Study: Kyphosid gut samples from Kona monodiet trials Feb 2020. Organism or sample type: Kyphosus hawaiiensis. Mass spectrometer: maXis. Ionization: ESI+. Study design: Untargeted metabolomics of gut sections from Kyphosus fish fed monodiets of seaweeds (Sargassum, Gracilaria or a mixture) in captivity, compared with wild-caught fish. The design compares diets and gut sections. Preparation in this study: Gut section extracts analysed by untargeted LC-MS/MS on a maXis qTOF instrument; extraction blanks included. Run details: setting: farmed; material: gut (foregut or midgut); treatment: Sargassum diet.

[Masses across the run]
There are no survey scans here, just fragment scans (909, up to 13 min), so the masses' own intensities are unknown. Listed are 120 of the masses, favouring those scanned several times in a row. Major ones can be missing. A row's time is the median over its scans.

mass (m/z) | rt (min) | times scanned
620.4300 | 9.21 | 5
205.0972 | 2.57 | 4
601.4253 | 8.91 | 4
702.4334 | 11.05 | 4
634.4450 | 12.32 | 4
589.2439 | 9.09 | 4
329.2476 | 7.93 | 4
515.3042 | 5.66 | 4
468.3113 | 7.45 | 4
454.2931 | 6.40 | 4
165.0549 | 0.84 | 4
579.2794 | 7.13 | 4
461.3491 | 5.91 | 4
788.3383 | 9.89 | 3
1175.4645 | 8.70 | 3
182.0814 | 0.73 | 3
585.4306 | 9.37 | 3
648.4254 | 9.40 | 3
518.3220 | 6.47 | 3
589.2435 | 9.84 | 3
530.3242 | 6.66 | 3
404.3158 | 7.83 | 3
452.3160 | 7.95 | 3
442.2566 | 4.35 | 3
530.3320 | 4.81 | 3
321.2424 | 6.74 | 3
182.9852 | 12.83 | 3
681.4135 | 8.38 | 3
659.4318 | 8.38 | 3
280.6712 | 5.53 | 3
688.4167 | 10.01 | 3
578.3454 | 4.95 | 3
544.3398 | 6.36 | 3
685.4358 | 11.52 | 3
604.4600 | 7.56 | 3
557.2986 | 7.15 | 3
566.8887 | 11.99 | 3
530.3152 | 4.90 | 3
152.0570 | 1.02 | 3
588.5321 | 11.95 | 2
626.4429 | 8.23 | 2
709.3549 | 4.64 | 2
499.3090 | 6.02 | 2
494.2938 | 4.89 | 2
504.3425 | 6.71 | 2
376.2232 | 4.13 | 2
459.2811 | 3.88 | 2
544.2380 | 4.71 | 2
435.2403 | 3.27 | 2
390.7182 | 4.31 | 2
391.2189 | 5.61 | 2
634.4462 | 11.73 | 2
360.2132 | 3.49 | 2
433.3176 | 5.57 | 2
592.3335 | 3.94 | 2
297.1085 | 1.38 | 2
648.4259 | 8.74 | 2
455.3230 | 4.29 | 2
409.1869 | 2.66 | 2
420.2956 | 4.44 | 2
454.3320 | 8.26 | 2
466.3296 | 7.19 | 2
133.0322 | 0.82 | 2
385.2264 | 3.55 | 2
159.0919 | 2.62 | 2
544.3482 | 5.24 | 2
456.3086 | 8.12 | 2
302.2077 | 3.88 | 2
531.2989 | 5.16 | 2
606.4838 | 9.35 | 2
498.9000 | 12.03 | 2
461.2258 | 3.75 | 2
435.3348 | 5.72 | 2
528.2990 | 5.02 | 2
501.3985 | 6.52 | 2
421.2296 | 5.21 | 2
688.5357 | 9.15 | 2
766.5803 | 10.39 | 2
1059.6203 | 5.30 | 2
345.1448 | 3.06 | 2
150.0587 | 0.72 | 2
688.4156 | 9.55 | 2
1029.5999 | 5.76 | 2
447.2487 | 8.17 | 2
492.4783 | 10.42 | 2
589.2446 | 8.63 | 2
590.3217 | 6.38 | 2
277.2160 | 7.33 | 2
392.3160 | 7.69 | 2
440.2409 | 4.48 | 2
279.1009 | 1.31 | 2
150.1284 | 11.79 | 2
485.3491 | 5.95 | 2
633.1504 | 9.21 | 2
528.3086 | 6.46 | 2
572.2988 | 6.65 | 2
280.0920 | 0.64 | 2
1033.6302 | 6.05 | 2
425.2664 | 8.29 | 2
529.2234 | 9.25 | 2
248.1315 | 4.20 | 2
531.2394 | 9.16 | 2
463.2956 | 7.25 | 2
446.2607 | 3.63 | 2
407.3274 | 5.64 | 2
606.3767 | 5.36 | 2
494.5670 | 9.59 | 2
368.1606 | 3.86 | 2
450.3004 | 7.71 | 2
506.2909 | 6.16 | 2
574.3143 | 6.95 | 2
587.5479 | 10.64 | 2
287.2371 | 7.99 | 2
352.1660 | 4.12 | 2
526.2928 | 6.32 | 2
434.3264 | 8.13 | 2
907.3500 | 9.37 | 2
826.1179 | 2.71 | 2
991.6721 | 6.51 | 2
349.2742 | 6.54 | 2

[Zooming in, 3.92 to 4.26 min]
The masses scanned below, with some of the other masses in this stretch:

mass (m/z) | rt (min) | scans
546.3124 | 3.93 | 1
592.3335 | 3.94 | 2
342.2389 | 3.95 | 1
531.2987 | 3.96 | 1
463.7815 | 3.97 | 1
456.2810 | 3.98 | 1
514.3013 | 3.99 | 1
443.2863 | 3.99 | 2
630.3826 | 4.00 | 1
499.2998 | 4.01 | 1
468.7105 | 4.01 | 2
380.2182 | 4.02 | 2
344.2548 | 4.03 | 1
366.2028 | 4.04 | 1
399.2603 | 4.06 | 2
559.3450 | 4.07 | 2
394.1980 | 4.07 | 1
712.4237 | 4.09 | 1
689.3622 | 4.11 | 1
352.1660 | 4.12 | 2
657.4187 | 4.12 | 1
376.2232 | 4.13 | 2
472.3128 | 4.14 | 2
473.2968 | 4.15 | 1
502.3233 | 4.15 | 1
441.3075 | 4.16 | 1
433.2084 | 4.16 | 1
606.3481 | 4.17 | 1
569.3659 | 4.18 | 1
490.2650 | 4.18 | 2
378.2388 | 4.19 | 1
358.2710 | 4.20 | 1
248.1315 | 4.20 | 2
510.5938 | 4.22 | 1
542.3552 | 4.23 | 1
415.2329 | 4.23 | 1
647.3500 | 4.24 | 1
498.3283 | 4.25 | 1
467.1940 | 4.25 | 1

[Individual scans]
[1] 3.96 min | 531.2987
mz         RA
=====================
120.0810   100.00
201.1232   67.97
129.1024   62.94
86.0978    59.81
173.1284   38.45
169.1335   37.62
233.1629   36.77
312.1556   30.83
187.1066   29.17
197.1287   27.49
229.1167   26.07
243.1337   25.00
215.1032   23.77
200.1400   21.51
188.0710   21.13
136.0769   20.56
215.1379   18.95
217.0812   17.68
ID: Small ions: 129.1024 C6H13N2O+, 120.0810 C8H10N+. Often a marker: 120.0810 (phenylalanine immonium); isomers are possible.

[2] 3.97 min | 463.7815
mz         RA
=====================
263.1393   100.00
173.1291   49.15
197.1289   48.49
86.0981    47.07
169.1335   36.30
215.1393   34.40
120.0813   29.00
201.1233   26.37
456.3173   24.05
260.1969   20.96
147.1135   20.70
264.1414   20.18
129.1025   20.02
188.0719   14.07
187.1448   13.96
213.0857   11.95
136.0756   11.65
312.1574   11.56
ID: Small ions: 173.1291 C8H17N2O2+, 147.1135 C6H15N2O2+, 129.1025 C6H13N2O+, 120.0813 C8H10N+. Often a marker: 120.0813 (phenylalanine immonium); isomers are possible.

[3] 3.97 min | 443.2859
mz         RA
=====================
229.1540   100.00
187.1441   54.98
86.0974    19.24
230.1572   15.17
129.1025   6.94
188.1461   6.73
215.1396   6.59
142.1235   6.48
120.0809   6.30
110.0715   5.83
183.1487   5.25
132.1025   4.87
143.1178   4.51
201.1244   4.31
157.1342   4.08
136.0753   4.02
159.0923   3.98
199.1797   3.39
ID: C21H39N4O6+; most likely C21H38N4O6 as [M+H]+. No structure assigned.

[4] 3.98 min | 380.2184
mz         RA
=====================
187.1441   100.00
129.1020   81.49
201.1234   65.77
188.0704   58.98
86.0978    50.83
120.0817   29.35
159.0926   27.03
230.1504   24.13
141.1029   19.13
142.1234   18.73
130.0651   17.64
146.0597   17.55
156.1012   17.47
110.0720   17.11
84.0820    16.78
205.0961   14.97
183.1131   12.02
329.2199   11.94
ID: Best ion formula, uncertain: C19H30N3O5+.
Assigned peaks: 230.1504 C10H20N3O3+ | 201.1234 C9H17N2O3+ | 188.0704 C11H10NO2+ | 187.1441 C9H19N2O2+ | 183.1131 C9H15N2O2+ | 159.0926 C10H11N2+ | 146.0597 C9H8NO+ | 142.1234 C8H16NO+ | 141.1029 C7H13N2O+ | 130.0651 C9H8N+ | 129.1020 C6H13N2O+ | 120.0817 C8H10N+ | 110.0720 C5H8N3+ | 84.0820 C5H10N+
Ranked candidates for C19H29N3O5 [M+H]+: Thr-Ile-Phe, CCC(C)C(NC(=O)C(N)C(C)O)C(=O)NC(Cc1ccccc1)C(=O)O, p=8% | Thr-Leu-Phe, CC(C)CC(NC(=O)C(N)C(C)O)C(=O)NC(Cc1ccccc1)C(=O)O, p=7% | Leu-Thr-Phe, CC(C)CC(N)C(=O)NC(C(=O)NC(Cc1ccccc1)C(=O)O)C(C)O, p=4% | other, p=81%

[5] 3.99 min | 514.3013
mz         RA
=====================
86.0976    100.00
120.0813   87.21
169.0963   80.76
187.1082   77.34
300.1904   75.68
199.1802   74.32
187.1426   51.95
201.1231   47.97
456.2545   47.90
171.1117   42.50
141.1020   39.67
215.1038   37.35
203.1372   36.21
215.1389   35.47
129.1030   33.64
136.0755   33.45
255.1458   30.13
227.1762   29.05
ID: Small ions: 129.1030 C6H13N2O+, 120.0813 C8H10N+. Often a marker: 120.0813 (phenylalanine immonium); isomers are possible.

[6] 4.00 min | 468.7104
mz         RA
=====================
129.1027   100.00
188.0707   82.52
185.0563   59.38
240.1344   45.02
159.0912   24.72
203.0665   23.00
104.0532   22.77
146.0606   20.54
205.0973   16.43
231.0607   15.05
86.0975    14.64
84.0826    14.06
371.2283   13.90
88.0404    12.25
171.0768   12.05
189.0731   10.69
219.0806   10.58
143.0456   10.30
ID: Small ions: 171.0768 C7H11N2O3+, 143.0456 C5H7N2O3+, 129.1027 C6H13N2O+.

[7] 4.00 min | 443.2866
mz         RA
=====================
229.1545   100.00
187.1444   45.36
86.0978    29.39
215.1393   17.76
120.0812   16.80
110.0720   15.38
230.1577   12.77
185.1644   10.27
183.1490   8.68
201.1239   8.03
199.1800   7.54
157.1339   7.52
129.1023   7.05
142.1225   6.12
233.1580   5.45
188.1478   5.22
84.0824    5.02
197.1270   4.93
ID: C21H39N4O6+; most likely C21H38N4O6 as [M+H]+. No structure assigned.
Assigned peaks: 229.1545 C11H21N2O3+ | 215.1393 C10H19N2O3+ | 201.1239 C9H17N2O3+ | 187.1444 C9H19N2O2+ | 183.1490 C10H19N2O+ | 157.1339 C8H17N2O+ | 142.1225 C8H16NO+ | 129.1023 C6H13N2O+ | 120.0812 C8H10N+ | 110.0720 C5H8N3+

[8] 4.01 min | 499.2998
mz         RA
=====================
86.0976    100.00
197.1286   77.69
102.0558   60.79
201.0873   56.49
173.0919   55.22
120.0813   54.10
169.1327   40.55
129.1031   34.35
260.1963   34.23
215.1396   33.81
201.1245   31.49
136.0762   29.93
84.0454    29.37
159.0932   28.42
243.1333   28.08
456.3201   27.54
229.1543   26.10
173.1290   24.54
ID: Small ions: 173.1290 C8H17N2O2+, 136.0762 C8H10NO+, 129.1031 C6H13N2O+, 120.0813 C8H10N+, 102.0558 C4H8NO2+. Often a marker: 136.0762 (tyrosine immonium), 120.0813 (phenylalanine immonium); isomers are possible.

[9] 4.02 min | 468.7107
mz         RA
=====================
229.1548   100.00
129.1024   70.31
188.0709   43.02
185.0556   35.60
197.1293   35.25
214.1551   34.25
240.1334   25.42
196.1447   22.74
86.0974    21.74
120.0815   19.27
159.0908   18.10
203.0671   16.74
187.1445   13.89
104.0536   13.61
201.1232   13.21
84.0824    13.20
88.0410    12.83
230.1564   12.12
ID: Small ions: 129.1024 C6H13N2O+, 120.0815 C8H10N+. Often a marker: 120.0815 (phenylalanine immonium); isomers are possible.

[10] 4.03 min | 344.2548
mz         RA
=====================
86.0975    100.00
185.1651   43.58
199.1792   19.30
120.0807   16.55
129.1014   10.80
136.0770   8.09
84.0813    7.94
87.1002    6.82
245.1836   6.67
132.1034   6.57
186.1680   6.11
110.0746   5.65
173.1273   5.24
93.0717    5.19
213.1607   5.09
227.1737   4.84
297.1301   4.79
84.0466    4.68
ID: C17H34N3O4+; most likely C17H33N3O4 as [M+H]+. No structure assigned. A better scan would help confirm this.
Assigned peaks: 213.1607 C11H21N2O2+ | 185.1651 C10H21N2O+ | 136.0770 C8H10NO+ | 120.0807 C8H10N+ | 86.0975 C5H12N+ | 84.0813 C5H10N+

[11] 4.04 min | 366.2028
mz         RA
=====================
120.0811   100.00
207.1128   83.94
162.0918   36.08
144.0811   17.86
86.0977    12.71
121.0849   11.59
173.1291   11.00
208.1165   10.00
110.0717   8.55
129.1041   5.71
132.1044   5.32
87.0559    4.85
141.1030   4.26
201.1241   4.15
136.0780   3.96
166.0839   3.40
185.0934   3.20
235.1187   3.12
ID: C18H28N3O5+; most likely C18H27N3O5 as [M+H]+. No structure assigned. Class: Polypeptides.
Assigned peaks: 207.1128 C11H15N2O2+ | 201.1241 C9H17N2O3+ | 173.1291 C8H17N2O2+ | 162.0918 C10H12NO+ | 144.0811 C10H10N+ | 141.1030 C7H13N2O+ | 120.0811 C8H10N+ | 110.0717 C5H8N3+ | 87.0559 C3H7N2O+
Ranked candidates for C18H27N3O5 [M+H]+: Ser-Phe-Leu, CC(C)CC(NC(=O)C(Cc1ccccc1)NC(=O)C(N)CO)C(=O)O, p=23% | Ser-Phe-Ile, CCC(C)C(NC(=O)C(Cc1ccccc1)NC(=O)C(N)CO)C(=O)O, p=15% | other, p=62%

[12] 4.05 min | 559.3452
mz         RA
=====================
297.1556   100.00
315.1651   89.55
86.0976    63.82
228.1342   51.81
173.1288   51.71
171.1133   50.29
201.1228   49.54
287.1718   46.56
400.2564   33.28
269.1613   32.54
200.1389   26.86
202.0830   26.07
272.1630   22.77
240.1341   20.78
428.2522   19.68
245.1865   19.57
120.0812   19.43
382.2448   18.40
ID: C25H47N6O8+; most likely C25H46N6O8 as [M+H]+. No structure assigned.
Assigned peaks: 428.2522 C19H34N5O6+ | 400.2564 C18H34N5O5+ | 382.2448 C17H36NO8+ | 297.1556 C12H25O8+ | 287.1718 C12H23N4O4+ | 245.1865 C12H25N2O3+ | 228.1342 C10H18N3O3+ | 202.0830 C7H12N3O4+ | 173.1288 C8H17N2O2+ | 171.1133 C8H15N2O2+ | 120.0812 C8H10N+ | 86.0976 C5H12N+

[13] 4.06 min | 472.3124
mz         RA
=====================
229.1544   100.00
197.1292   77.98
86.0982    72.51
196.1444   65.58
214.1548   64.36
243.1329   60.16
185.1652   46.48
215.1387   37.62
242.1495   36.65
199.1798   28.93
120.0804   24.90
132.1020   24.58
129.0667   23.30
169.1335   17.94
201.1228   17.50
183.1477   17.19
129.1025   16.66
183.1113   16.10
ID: Best ion formula, uncertain: C22H42N5O6+. A better scan would help confirm this.
Assigned peaks: 243.1329 C9H17N5O3+• | 214.1548 C10H20N3O2+ | 197.1292 C10H17N2O2+ | 196.1444 C10H18N3O+ | 185.1652 C10H21N2O+ | 183.1113 C7H13N5O+• | 169.1335 C9H17N2O+ | 132.1020 C6H14NO2+ | 129.1025 C6H13N2O+ | 129.0667 C5H9N2O2+ | 120.0804 C8H10N+

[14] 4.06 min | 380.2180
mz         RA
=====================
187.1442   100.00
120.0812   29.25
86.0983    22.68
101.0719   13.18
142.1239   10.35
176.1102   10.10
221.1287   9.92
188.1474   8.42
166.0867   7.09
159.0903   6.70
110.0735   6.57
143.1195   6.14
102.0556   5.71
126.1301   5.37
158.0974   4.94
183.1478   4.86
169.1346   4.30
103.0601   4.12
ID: [M+H]+ of C19H29N3O5; a weak lead is Thr-Ile-Phe, CCC(C)C(NC(=O)C(N)C(C)O)C(=O)NC(Cc1ccccc1)C(=O)O or something close to it. Class: Polypeptides.
Assigned peaks: 221.1287 C12H17N2O2+ | 187.1442 C9H19N2O2+ | 169.1346 C9H17N2O+ | 166.0867 C9H12NO2+ | 158.0974 C11H12N+ | 142.1239 C8H16NO+ | 120.0812 C8H10N+ | 102.0556 C4H8NO2+ | 101.0719 C4H9N2O+
Ranked candidates for C19H29N3O5 [M+H]+: Thr-Ile-Phe, CCC(C)C(NC(=O)C(N)C(C)O)C(=O)NC(Cc1ccccc1)C(=O)O, p=44% | Thr-Leu-Phe, CC(C)CC(NC(=O)C(N)C(C)O)C(=O)NC(Cc1ccccc1)C(=O)O, p=7% | other, p=49%

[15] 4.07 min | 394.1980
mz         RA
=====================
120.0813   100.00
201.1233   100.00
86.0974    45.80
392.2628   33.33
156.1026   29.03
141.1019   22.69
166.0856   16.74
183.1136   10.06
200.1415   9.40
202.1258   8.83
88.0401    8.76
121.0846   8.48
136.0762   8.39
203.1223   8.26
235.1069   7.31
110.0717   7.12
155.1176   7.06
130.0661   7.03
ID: [M+H]+ of C19H27N3O6; a weak lead is Leu-Asp-Phe, CC(C)CC(N)C(=O)NC(CC(=O)O)C(=O)NC(Cc1ccccc1)C(=O)O or something close to it.
Assigned peaks: 201.1233 C9H17N2O3+ | 183.1136 C9H15N2O2+ | 156.1026 C8H14NO2+ | 155.1176 C8H15N2O+ | 141.1019 C7H13N2O+ | 136.0762 C8H10NO+ | 130.0661 C9H8N+ | 120.0813 C8H10N+ | 110.0717 C5H8N3+ | 88.0401 C3H6NO2+ | 86.0974 C5H12N+

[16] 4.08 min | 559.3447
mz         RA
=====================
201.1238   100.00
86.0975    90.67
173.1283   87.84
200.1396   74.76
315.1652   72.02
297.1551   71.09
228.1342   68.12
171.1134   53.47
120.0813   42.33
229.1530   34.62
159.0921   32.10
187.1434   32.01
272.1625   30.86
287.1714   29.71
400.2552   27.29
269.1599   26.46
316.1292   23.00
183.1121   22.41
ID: Best ion formula, uncertain: C25H47N6O8+.
Assigned peaks: 297.1551 C12H25O8+ | 287.1714 C12H23N4O4+ | 269.1599 C11H25O7+ | 228.1342 C10H18N3O3+ | 201.1238 C9H17N2O3+ | 200.1396 C9H18N3O2+ | 183.1121 C7H13N5O+• | 173.1283 C8H17N2O2+ | 171.1134 C8H15N2O2+ | 159.0921 C10H11N2+ | 120.0813 C8H10N+ | 86.0975 C5H12N+

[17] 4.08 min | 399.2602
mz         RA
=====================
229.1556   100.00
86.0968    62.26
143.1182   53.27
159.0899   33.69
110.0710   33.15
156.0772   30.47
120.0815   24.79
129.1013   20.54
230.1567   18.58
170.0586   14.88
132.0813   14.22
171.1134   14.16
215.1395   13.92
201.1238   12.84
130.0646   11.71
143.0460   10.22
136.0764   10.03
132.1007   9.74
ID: C19H35N4O5+; most likely C19H34N4O5 as [M+H]+. No structure assigned.
Assigned peaks: 229.1556 C11H21N2O3+ | 215.1395 C10H19N2O3+ | 201.1238 C9H17N2O3+ | 171.1134 C8H15N2O2+ | 156.0772 C6H10N3O2+ | 143.1182 C7H15N2O+ | 143.0460 C5H7N2O3+ | 136.0764 C8H10NO+ | 132.0813 C9H10N+ | 130.0646 C9H8N+ | 120.0815 C8H10N+ | 110.0710 C5H8N3+ | 86.0968 C5H12N+
Ranked candidates for C19H34N4O5 [M+H]+: CCC(C)C(NC(=O)C1CCCN1C(=O)C(NC(=O)C(C)N)C(C)C)C(=O)O, p=12% | other, p=88%

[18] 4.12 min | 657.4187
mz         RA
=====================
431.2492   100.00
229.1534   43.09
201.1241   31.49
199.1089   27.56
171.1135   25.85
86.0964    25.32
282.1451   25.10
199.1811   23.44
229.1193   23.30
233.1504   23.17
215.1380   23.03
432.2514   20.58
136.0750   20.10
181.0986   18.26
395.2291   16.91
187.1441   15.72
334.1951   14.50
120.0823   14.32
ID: Best ion formula, uncertain: C31H57N6O9+.
Assigned peaks: 282.1451 C13H20N3O4+ | 233.1504 C10H21N2O4+ | 229.1193 C10H17N2O4+ | 201.1241 C9H17N2O3+ | 199.1811 C11H23N2O+ | 199.1089 C9H15N2O3+ | 187.1441 C9H19N2O2+ | 181.0986 C9H13N2O2+ | 171.1135 C8H15N2O2+ | 136.0750 C6H8N4+• | 86.0964 C5H12N+
Ranked candidates for C31H56N6O9 [M+H]+: CCC(C)C(NC(=O)C(C)NC(=O)C(CC(C)C)NC(=O)C(CC(C)C)NC(=O)C(CC(=O)O)NC(=O)C(N)CC(C)C)C(=O)O, p=10% | CCC(C)C(N)C(=O)NC(C(=O)NC(CC(=O)O)C(=O)NC(C)C(=O)NC(CC(C)C)C(=O)NC(C(=O)O)C(C)CC)C(C)CC (in silico), p=6% | other, p=84%

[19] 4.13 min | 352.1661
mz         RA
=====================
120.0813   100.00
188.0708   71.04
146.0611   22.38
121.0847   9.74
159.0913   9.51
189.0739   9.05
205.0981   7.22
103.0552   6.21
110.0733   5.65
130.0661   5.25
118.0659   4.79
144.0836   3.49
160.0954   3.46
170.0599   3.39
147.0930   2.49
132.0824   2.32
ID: [M+H]+ of C20H21N3O3: H-phe-trp-oh, NC(Cc1ccccc1)C(=O)NC(Cc1c[nH]c2ccccc12)C(=O)O, or an isomer much like it.
Assigned peaks: 205.0981 C11H13N2O2+ | 188.0708 C11H10NO2+ | 159.0913 C10H11N2+ | 146.0611 C9H8NO+ | 130.0661 C9H8N+ | 120.0813 C8H10N+ | 118.0659 C8H8N+ | 103.0552 C8H7+

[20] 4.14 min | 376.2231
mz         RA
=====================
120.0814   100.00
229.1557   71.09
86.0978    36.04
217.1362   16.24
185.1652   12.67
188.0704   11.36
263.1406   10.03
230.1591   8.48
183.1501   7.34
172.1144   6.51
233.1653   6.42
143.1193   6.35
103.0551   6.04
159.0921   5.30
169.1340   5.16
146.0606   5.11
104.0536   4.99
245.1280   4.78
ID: Small ions: 169.1340 C9H17N2O+, 159.0921 C10H11N2+, 120.0814 C8H10N+. Often a marker: 120.0814 (phenylalanine immonium); isomers are possible.

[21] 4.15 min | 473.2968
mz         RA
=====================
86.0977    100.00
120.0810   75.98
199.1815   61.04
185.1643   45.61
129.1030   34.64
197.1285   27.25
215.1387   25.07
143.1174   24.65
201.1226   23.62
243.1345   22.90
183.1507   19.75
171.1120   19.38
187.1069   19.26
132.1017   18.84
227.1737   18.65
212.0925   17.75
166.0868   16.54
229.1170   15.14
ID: C22H41N4O7+; most likely C22H40N4O7 as [M+H]+. No structure assigned. A better scan would help confirm this.
Assigned peaks: 243.1345 C11H19N2O4+ | 215.1387 C10H19N2O3+ | 212.0925 C10H14NO4+ | 199.1815 C11H23N2O+ | 197.1285 C10H17N2O2+ | 183.1507 C10H19N2O+ | 166.0868 C9H12NO2+ | 143.1174 C7H15N2O+ | 132.1017 C6H14NO2+ | 129.1030 C6H13N2O+ | 120.0810 C8H10N+ | 86.0977 C5H12N+

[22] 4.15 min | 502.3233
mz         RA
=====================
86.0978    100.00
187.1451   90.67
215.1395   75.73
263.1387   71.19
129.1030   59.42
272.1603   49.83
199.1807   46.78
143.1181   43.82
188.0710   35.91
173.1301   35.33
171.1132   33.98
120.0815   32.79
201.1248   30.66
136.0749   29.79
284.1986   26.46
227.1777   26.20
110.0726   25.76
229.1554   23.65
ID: C23H44N5O7+; most likely C23H43N5O7 as [M+H]+. No structure assigned. A better scan would help confirm this.
Assigned peaks: 284.1986 C14H26N3O3+ | 272.1603 C12H22N3O4+ | 263.1387 C12H17N5O2+• | 229.1554 C11H21N2O3+ | 215.1395 C10H19N2O3+ | 201.1248 C9H17N2O3+ | 199.1807 C11H23N2O+ | 188.0710 C11H10NO2+ | 187.1451 C9H19N2O2+ | 171.1132 C8H15N2O2+ | 143.1181 C7H15N2O+ | 136.0749 C6H8N4+• | 129.1030 C6H13N2O+ | 120.0815 C8H10N+

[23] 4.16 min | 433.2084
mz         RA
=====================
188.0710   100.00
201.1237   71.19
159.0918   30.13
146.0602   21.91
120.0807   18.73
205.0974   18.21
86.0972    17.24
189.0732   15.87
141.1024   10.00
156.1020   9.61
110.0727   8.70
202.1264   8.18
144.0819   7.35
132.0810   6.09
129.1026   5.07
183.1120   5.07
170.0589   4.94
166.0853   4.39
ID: [M+H]+ of C21H28N4O6; a weak lead is CCC(C)C(N)C(=O)NC(CC(=O)O)C(=O)NC(Cc1c[nH]c2ccccc12)C(=O)O or something close to it.
Assigned peaks: 205.0974 C11H13N2O2+ | 201.1237 C9H17N2O3+ | 188.0710 C11H10NO2+ | 159.0918 C10H11N2+ | 156.1020 C8H14NO2+ | 146.0602 C9H8NO+ | 144.0819 C10H10N+ | 141.1024 C7H13N2O+ | 132.0810 C9H10N+ | 129.1026 C6H13N2O+ | 120.0807 C8H10N+ | 86.0972 C5H12N+

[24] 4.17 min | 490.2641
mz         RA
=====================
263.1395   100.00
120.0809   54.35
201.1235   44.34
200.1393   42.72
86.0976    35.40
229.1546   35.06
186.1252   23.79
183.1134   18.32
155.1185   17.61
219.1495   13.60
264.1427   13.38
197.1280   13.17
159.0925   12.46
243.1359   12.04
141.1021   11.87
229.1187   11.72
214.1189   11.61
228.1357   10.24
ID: C24H36N5O6+; most likely C24H35N5O6 as [M+H]+. No structure assigned.
Assigned peaks: 263.1395 C14H19N2O3+ | 229.1546 C11H21N2O3+ | 229.1187 C10H17N2O4+ | 228.1357 C10H18N3O3+ | 219.1495 C13H19N2O+ | 214.1189 C9H16N3O3+ | 201.1235 C9H17N2O3+ | 200.1393 C9H18N3O2+ | 197.1280 C8H15N5O+• | 186.1252 C8H16N3O2+ | 183.1134 C9H15N2O2+ | 159.0925 C10H11N2+ | 155.1185 C8H15N2O+ | 141.1021 C7H13N2O+ | 120.0809 C8H10N+ | 86.0976 C5H12N+

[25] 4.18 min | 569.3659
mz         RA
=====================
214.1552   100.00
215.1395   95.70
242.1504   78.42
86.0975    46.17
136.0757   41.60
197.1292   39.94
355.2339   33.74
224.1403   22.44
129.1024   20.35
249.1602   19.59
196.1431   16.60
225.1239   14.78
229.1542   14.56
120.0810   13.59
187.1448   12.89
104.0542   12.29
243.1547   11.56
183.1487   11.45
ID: C27H49N6O7+; most likely C27H48N6O7 as [M+H]+. No structure assigned.
Assigned peaks: 249.1602 C14H21N2O2+ | 242.1504 C11H20N3O3+ | 225.1239 C11H17N2O3+ | 224.1403 C11H18N3O2+ | 215.1395 C10H19N2O3+ | 214.1552 C10H20N3O2+ | 197.1292 C10H17N2O2+ | 196.1431 C8H16N6+• | 187.1448 C9H19N2O2+ | 136.0757 C8H10NO+ | 129.1024 C6H13N2O+ | 120.0810 C8H10N+ | 86.0975 C5H12N+

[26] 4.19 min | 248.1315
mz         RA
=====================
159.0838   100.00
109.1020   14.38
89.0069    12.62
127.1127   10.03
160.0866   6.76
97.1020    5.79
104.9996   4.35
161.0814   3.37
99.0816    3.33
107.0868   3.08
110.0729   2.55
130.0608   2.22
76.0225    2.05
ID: The ion is C11H22NO3S+.
Assigned peaks: 159.0838 C8H15OS+ (C3H7NO2 lost) | 127.1127 C8H15O+ | 109.1020 C8H13+ | 97.1020 C7H13+

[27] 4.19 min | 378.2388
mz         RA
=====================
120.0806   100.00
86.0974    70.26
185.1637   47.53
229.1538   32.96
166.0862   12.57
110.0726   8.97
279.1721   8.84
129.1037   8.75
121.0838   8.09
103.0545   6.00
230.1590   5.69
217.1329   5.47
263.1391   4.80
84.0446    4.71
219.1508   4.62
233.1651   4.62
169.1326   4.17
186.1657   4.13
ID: [M+H]+ of C20H31N3O4; a weak lead is Phe-Leu-Val, CC(C)CC(NC(=O)C(N)Cc1ccccc1)C(=O)NC(C(=O)O)C(C)C or something close to it.
Assigned peaks: 279.1721 C15H23N2O3+ (C5H9NO lost) | 263.1391 C14H19N2O3+ | 233.1651 C14H21N2O+ | 219.1508 C13H19N2O+ | 166.0862 C9H12NO2+ | 120.0806 C8H10N+ | 103.0545 C8H7+ | 86.0974 C5H12N+ | 84.0446 C4H6NO+

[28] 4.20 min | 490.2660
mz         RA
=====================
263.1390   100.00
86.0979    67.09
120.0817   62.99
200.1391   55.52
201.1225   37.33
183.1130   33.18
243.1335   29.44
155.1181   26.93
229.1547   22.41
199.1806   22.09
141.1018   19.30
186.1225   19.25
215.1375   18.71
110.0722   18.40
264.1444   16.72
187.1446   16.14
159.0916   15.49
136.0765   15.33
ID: Best ion formula, uncertain: C24H36N5O6+.
Assigned peaks: 263.1390 C14H19N2O3+ | 243.1335 C9H17N5O3+• | 229.1547 C11H21N2O3+ | 200.1391 C9H18N3O2+ | 199.1806 C11H23N2O+ | 187.1446 C9H19N2O2+ | 183.1130 C9H15N2O2+ | 159.0916 C10H11N2+ | 155.1181 C8H15N2O+ | 141.1018 C7H13N2O+ | 136.0765 C8H10NO+ | 120.0817 C8H10N+ | 110.0722 C5H8N3+

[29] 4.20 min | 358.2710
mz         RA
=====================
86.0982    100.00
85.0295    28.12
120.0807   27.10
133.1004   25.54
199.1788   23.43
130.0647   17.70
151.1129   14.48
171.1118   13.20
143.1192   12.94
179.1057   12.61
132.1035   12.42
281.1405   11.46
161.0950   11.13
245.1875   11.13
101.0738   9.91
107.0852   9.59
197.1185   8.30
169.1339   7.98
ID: Best ion formula, uncertain: C18H36N3O4+. A better scan would help confirm this.

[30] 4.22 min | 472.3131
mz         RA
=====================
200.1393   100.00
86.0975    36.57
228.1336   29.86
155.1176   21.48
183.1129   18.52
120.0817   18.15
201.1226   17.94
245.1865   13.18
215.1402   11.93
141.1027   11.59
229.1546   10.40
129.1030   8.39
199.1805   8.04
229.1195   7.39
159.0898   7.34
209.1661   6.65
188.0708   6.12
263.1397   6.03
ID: C22H42N5O6+; most likely C22H41N5O6 as [M+H]+. No structure assigned.
Assigned peaks: 245.1865 C12H25N2O3+ | 229.1546 C11H21N2O3+ | 229.1195 C10H17N2O4+ | 215.1402 C10H19N2O3+ | 209.1661 C12H21N2O+ | 200.1393 C9H18N3O2+ | 199.1805 C11H23N2O+ | 188.0708 C11H10NO2+ | 183.1129 C9H15N2O2+ | 155.1176 C8H15N2O+ | 141.1027 C7H13N2O+ | 129.1030 C6H13N2O+ | 120.0817 C8H10N+ | 86.0975 C5H12N+

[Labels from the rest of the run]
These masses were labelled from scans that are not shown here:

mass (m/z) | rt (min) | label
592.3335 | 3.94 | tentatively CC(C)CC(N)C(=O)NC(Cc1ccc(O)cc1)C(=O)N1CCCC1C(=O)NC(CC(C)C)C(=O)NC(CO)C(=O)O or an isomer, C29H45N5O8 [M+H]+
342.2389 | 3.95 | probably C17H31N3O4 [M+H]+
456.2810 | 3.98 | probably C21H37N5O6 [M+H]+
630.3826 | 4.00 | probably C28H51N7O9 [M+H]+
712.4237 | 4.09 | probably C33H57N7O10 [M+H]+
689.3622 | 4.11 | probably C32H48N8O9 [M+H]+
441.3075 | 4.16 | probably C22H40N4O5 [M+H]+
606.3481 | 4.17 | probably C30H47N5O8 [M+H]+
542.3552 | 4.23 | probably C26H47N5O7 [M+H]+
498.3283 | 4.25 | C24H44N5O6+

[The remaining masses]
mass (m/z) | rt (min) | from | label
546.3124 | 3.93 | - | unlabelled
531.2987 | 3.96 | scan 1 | unlabelled
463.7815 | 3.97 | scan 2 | unlabelled
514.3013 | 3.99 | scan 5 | unlabelled
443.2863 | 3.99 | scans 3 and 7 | probably C21H38N4O6 [M+H]+
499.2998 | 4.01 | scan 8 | unlabelled
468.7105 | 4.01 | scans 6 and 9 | unlabelled
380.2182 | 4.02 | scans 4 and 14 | tentatively Thr-Ile-Phe or an isomer, C19H29N3O5 [M+H]+
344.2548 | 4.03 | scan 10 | probably C17H33N3O4 [M+H]+
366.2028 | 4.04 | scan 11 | probably C18H27N3O5 [M+H]+
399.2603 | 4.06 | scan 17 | probably C19H34N4O5 [M+H]+
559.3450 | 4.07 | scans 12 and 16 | probably C25H46N6O8 [M+H]+
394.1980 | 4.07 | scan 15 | tentatively Leu-Asp-Phe or an isomer, C19H27N3O6 [M+H]+
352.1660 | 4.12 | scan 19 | H-phe-trp-oh or an isomer, C20H21N3O3 [M+H]+
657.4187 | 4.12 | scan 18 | tentatively C31H57N6O9+
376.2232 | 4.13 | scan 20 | unlabelled
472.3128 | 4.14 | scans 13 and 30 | probably C22H41N5O6 [M+H]+
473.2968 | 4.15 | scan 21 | probably C22H40N4O7 [M+H]+
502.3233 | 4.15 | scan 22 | probably C23H43N5O7 [M+H]+
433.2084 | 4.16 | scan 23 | tentatively CCC(C)C(N)C(=O)NC(CC(=O)O)C(=O)NC(Cc1c[nH]c2ccccc12)C(=O)O or an isomer, C21H28N4O6 [M+H]+
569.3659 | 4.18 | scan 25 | probably C27H48N6O7 [M+H]+
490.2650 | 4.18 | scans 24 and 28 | probably C24H35N5O6 [M+H]+
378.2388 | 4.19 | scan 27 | tentatively Phe-Leu-Val or an isomer, C20H31N3O4 [M+H]+
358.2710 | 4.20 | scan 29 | tentatively C18H36N3O4+
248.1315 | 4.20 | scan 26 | C11H22NO3S+
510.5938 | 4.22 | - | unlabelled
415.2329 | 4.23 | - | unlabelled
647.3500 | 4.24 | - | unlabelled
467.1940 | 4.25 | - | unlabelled